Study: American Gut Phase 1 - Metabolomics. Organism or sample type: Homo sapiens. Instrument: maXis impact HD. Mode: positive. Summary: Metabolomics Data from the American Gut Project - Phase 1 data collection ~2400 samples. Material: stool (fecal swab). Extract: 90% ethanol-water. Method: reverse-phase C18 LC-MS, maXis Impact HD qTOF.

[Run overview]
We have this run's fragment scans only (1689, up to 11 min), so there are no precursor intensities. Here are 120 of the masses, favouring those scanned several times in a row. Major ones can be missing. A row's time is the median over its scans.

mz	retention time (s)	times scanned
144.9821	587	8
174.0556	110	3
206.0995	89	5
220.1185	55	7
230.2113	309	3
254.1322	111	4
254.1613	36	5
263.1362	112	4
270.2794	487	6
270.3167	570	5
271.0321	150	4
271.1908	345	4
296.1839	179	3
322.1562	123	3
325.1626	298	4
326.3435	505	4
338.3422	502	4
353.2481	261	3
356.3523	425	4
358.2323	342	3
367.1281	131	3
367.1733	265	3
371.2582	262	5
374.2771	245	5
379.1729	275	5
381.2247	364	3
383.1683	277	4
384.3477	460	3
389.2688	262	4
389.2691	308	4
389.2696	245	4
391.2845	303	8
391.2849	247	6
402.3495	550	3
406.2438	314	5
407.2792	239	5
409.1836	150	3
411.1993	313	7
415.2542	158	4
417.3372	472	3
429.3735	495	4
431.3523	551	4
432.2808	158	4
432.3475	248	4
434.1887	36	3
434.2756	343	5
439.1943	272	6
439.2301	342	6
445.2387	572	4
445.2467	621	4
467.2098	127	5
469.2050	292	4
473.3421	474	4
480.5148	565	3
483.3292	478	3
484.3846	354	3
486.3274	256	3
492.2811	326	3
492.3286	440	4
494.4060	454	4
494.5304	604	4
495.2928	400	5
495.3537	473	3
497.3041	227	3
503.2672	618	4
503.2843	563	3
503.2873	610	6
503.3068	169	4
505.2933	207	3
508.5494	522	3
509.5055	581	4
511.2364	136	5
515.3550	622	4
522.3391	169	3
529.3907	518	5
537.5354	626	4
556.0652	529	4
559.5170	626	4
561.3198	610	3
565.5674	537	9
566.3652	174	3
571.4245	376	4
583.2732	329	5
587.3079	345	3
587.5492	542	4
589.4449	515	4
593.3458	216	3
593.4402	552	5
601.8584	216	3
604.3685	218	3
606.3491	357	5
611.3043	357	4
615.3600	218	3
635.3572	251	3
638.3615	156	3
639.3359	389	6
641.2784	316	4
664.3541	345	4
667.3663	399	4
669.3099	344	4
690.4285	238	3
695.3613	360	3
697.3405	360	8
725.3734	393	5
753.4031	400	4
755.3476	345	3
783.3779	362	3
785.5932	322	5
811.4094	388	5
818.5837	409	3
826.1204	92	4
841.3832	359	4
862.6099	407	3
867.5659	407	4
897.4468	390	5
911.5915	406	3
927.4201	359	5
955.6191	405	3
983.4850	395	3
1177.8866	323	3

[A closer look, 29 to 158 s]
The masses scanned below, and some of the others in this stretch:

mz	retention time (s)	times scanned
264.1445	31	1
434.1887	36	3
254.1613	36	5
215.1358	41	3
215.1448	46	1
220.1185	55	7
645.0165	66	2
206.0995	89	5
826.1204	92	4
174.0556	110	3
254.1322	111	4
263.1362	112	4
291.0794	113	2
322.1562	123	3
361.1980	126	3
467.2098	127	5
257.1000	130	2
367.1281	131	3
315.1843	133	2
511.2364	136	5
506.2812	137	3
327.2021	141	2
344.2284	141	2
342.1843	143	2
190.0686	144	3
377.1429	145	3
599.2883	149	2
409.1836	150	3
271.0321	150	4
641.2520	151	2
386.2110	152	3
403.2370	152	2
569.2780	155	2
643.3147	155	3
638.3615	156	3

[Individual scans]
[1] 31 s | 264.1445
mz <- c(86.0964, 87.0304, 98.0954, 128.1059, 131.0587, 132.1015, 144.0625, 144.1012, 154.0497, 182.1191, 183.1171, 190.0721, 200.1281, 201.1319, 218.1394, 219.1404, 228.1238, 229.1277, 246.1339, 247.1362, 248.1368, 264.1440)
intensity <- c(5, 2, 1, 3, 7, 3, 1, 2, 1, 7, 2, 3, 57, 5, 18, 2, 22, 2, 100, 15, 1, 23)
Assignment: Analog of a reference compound (CC(C)CC(NC(C=O)C(O)C(O)C(O)CO)C(=O)O); mass difference -30.0106, -CH2O. Formula C11H21NO6, [M+H]+. The link is tentative.
Peaks: 264.1440 precursor; 246.1339 C11H20NO5+ (loss of H2O); 228.1238 C11H18NO4+ (loss of 2 H2O); 218.1394 C10H20NO4+ (loss of CH2O2); 200.1281 C10H18NO3+ (loss of CH2O2 + H2O); 144.1012 C7H14NO2+ (loss of C4H8O4); 132.1015 C6H14NO2+ (loss of C5H8O4); 128.1059 C7H14NO+ (loss of C4H8O5); 98.0954 C6H12N+ (loss of C5H10O6); 86.0964 C5H12N+ (loss of C6H10O6)

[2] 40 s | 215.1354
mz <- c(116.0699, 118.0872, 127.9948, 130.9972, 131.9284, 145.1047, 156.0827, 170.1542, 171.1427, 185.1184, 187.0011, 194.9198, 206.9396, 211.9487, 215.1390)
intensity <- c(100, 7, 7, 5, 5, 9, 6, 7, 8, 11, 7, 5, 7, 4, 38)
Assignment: By mass alone: 170.1542 C10H20NO+. No confident formula. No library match.

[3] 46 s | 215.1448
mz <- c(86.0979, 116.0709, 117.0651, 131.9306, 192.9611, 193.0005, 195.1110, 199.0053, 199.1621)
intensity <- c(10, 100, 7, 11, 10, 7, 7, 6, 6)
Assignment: No confident formula. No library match.

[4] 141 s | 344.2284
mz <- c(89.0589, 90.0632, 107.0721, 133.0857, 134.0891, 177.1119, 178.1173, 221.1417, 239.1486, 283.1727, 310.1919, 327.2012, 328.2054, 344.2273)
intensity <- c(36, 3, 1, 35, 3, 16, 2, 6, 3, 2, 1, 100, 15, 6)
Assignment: [M+NH4]+ of C14H30O8: heptaethylene glycol, OCCOCCOCCOCCOCCOCCOCCO. Confidence 0.97. Class: Organooxygen compounds.
Peaks: 344.2273 precursor; 327.2012 C14H31O8+ (loss of NH3); 177.1119 C8H17O4+; 89.0589 C4H9O2+
Chance of each structure for C14H30O8 [M+NH4]+: heptaethylene glycol, OCCOCCOCCOCCOCCOCCOCCO (0.97); other (0.03)

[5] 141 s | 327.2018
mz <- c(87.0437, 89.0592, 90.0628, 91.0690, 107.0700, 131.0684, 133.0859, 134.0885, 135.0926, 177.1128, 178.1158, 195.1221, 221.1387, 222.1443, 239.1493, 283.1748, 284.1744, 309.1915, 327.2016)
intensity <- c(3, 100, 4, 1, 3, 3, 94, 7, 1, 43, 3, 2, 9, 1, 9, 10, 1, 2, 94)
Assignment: Comes out with scan 4, and the two masses fit one molecule, C14H30O8, as [M+NH4]+ there and [M+H]+ here. The ion is then C14H31O8+.
Peaks: 327.2016 precursor; 283.1748 C12H27O7+ (loss of C2H4O); 239.1493 C10H23O6+ (loss of C4H8O2); 221.1387 C10H21O5+ (loss of C4H10O3); 177.1128 C8H17O4+ (loss of C6H14O4); 89.0592 C4H9O2+

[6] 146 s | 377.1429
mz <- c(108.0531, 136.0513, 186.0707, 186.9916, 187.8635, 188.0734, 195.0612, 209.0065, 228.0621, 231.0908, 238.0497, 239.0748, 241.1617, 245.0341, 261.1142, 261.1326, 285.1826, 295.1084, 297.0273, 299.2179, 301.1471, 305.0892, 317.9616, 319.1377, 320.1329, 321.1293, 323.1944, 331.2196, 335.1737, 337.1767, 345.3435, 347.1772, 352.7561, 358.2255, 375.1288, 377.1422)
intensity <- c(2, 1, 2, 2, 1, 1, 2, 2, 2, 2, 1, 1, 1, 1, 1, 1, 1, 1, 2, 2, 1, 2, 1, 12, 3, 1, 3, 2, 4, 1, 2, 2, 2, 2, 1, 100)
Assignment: Tentative composition C14H26NaO10+. This scan alone may not settle the call.

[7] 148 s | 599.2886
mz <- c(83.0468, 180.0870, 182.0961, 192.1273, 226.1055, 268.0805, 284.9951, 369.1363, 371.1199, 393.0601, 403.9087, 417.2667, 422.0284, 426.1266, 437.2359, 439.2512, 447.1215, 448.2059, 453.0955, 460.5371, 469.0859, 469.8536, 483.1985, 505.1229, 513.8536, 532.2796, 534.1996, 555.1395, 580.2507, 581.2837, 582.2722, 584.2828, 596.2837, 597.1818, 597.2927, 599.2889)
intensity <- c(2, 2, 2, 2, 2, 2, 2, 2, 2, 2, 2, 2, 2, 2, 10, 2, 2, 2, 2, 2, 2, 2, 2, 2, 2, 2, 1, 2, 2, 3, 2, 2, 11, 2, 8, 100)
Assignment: The ion is C24H48NaO15+. Another ion of the same compound would help confirm this.

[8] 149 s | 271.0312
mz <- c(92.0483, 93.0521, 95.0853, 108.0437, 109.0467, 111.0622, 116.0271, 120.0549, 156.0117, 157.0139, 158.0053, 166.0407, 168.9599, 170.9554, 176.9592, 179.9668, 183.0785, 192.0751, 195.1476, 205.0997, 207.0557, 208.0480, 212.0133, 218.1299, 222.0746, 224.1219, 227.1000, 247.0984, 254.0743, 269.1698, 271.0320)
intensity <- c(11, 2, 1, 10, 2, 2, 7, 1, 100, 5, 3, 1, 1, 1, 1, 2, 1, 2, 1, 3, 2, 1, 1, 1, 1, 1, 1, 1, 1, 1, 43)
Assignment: Putatively sulfamethizole (C9H10N4O2S2, [M+H]+): Cc1nnc(NS(=O)(=O)c2ccc(N)cc2)s1. Belongs to Benzene and substituted derivatives.
Peaks: 271.0320 precursor; 156.0117 C6H6NO2S+ (loss of C3H5N3S); 116.0271 C3H6N3S+ (loss of C6H5NO2S); 108.0437 C6H6NO+ (loss of C3H5N3OS2); 92.0483 C6H6N+ (loss of C3H5N3O2S2)

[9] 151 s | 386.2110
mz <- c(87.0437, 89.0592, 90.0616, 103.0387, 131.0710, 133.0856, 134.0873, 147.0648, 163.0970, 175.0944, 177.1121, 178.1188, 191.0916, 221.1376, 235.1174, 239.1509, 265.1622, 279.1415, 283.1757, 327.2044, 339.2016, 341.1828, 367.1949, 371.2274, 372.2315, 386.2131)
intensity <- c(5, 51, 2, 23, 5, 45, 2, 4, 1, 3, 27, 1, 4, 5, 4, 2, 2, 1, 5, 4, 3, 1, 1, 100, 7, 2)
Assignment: Reads as magnesium adduct ion (MgC13H34N2O9+). Confidence 0.74.

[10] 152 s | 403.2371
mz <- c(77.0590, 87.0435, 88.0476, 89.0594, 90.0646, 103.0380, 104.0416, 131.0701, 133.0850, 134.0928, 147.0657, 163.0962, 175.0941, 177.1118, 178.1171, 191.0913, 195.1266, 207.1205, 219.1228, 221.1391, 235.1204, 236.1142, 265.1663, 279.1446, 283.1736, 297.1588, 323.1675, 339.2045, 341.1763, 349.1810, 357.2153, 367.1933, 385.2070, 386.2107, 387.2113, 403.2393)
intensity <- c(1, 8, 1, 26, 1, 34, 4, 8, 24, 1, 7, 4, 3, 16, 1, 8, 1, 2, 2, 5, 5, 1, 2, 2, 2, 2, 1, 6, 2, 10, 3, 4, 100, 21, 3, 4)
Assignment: Reads as magnesium adduct ion (MgC14H36N4O6Na+). Confidence 0.73.

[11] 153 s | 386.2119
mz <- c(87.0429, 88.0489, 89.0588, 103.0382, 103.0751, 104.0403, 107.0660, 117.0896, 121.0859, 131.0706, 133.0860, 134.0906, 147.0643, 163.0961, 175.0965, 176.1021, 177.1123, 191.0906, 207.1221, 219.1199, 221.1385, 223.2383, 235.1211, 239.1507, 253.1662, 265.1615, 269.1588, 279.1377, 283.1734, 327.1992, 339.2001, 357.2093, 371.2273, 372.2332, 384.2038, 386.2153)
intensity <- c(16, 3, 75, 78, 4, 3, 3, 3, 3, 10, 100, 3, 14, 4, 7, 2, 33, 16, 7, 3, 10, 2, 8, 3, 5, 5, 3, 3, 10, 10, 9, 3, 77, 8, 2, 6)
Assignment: Reads as magnesium adduct ion (MgC13H34N2O9+). Confidence 0.74.

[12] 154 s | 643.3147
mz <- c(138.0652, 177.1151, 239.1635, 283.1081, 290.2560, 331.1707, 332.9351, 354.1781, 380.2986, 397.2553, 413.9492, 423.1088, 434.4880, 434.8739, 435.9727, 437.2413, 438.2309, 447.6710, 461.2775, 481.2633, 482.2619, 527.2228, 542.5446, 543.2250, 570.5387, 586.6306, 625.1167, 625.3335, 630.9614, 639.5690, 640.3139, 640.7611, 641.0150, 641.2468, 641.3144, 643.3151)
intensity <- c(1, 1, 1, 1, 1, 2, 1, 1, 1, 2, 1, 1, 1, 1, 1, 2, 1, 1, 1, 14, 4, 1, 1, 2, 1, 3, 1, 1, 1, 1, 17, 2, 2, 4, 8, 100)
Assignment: Tentative composition C26H52NaO16+. This scan alone may not settle the call.

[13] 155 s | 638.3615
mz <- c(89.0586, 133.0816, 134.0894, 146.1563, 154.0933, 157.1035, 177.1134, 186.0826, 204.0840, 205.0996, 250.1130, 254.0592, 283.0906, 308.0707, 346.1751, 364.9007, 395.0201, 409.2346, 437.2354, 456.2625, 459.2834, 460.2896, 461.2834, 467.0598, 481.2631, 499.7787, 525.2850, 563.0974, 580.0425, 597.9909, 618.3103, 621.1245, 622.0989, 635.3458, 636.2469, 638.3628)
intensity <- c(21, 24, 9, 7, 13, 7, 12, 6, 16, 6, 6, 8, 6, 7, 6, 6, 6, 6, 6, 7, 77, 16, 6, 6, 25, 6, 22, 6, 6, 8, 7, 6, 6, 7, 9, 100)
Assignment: Tentative composition C26H56NO16+. This scan alone may not settle the call.

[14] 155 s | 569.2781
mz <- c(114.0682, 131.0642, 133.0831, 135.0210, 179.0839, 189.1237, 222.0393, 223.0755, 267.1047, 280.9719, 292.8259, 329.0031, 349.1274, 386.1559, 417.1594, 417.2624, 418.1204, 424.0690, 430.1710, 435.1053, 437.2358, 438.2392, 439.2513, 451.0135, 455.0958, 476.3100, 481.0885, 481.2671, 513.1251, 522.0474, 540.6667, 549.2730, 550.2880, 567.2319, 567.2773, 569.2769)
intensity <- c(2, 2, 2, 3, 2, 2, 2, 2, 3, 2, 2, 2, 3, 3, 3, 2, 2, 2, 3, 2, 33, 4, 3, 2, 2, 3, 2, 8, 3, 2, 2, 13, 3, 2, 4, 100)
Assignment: Precursor loses HF to 549.2730, C5H8O4 to 437.2358. No confident formula. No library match.

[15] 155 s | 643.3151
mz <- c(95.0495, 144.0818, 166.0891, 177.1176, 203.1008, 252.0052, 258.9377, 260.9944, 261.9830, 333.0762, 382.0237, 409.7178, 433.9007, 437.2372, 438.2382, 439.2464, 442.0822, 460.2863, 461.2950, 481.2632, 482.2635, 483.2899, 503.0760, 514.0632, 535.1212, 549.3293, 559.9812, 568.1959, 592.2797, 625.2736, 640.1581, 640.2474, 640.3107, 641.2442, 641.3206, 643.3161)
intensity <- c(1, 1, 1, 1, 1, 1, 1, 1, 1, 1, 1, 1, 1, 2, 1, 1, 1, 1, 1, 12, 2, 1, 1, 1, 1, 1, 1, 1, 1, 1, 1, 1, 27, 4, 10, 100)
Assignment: Tentative composition C26H52NaO16+. This scan alone may not settle the call.

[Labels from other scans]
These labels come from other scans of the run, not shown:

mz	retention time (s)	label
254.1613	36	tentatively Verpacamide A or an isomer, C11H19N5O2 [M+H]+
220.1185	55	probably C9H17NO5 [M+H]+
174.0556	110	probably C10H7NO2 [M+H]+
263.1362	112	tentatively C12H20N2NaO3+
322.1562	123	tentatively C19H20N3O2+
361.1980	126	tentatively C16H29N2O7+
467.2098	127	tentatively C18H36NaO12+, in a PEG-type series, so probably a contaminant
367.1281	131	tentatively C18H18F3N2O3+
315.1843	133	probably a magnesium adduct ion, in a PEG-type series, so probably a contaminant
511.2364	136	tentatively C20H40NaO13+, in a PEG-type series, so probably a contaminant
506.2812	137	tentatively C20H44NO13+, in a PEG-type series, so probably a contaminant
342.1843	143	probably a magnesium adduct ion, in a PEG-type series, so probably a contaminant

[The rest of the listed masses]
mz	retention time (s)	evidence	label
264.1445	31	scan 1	probably C11H21NO6 [M+H]+
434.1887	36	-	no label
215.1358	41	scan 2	no label
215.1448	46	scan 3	no label
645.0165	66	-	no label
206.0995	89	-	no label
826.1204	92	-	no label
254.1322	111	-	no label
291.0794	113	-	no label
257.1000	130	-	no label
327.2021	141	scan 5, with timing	probably [M+H]+ of the molecule that gives 344.2284 (heptaethylene glycol), usually a lab contaminant
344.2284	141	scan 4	heptaethylene glycol, C14H30O8 [M+NH4]+, usually a lab contaminant
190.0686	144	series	probably an ethoxylated polymer, in a series with steps of C2H4O
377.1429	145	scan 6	tentatively C14H26NaO10+
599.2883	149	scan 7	probably C24H48NaO15+, in a PEG-type series, so probably a contaminant
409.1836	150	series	probably an ethoxylated polymer, in a series with steps of C2H4O
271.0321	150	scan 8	putatively sulfamethizole, C9H10N4O2S2 [M+H]+, often an added standard
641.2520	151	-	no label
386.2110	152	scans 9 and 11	probably a magnesium adduct ion, in a PEG-type series, so probably a contaminant
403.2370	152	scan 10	probably a magnesium adduct ion, in a PEG-type series, so probably a contaminant
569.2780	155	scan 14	no label
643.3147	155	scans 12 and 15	tentatively C26H52NaO16+, in a PEG-type series, so probably a contaminant
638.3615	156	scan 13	tentatively C26H56NO16+, in a PEG-type series, so probably a contaminant

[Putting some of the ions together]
- At 141 s, 2 masses probably come from one molecule, heptaethylene glycol (C14H30O8), usually a lab contaminant: 344.2284 [M+NH4]+ and 327.2021 [M+H]+.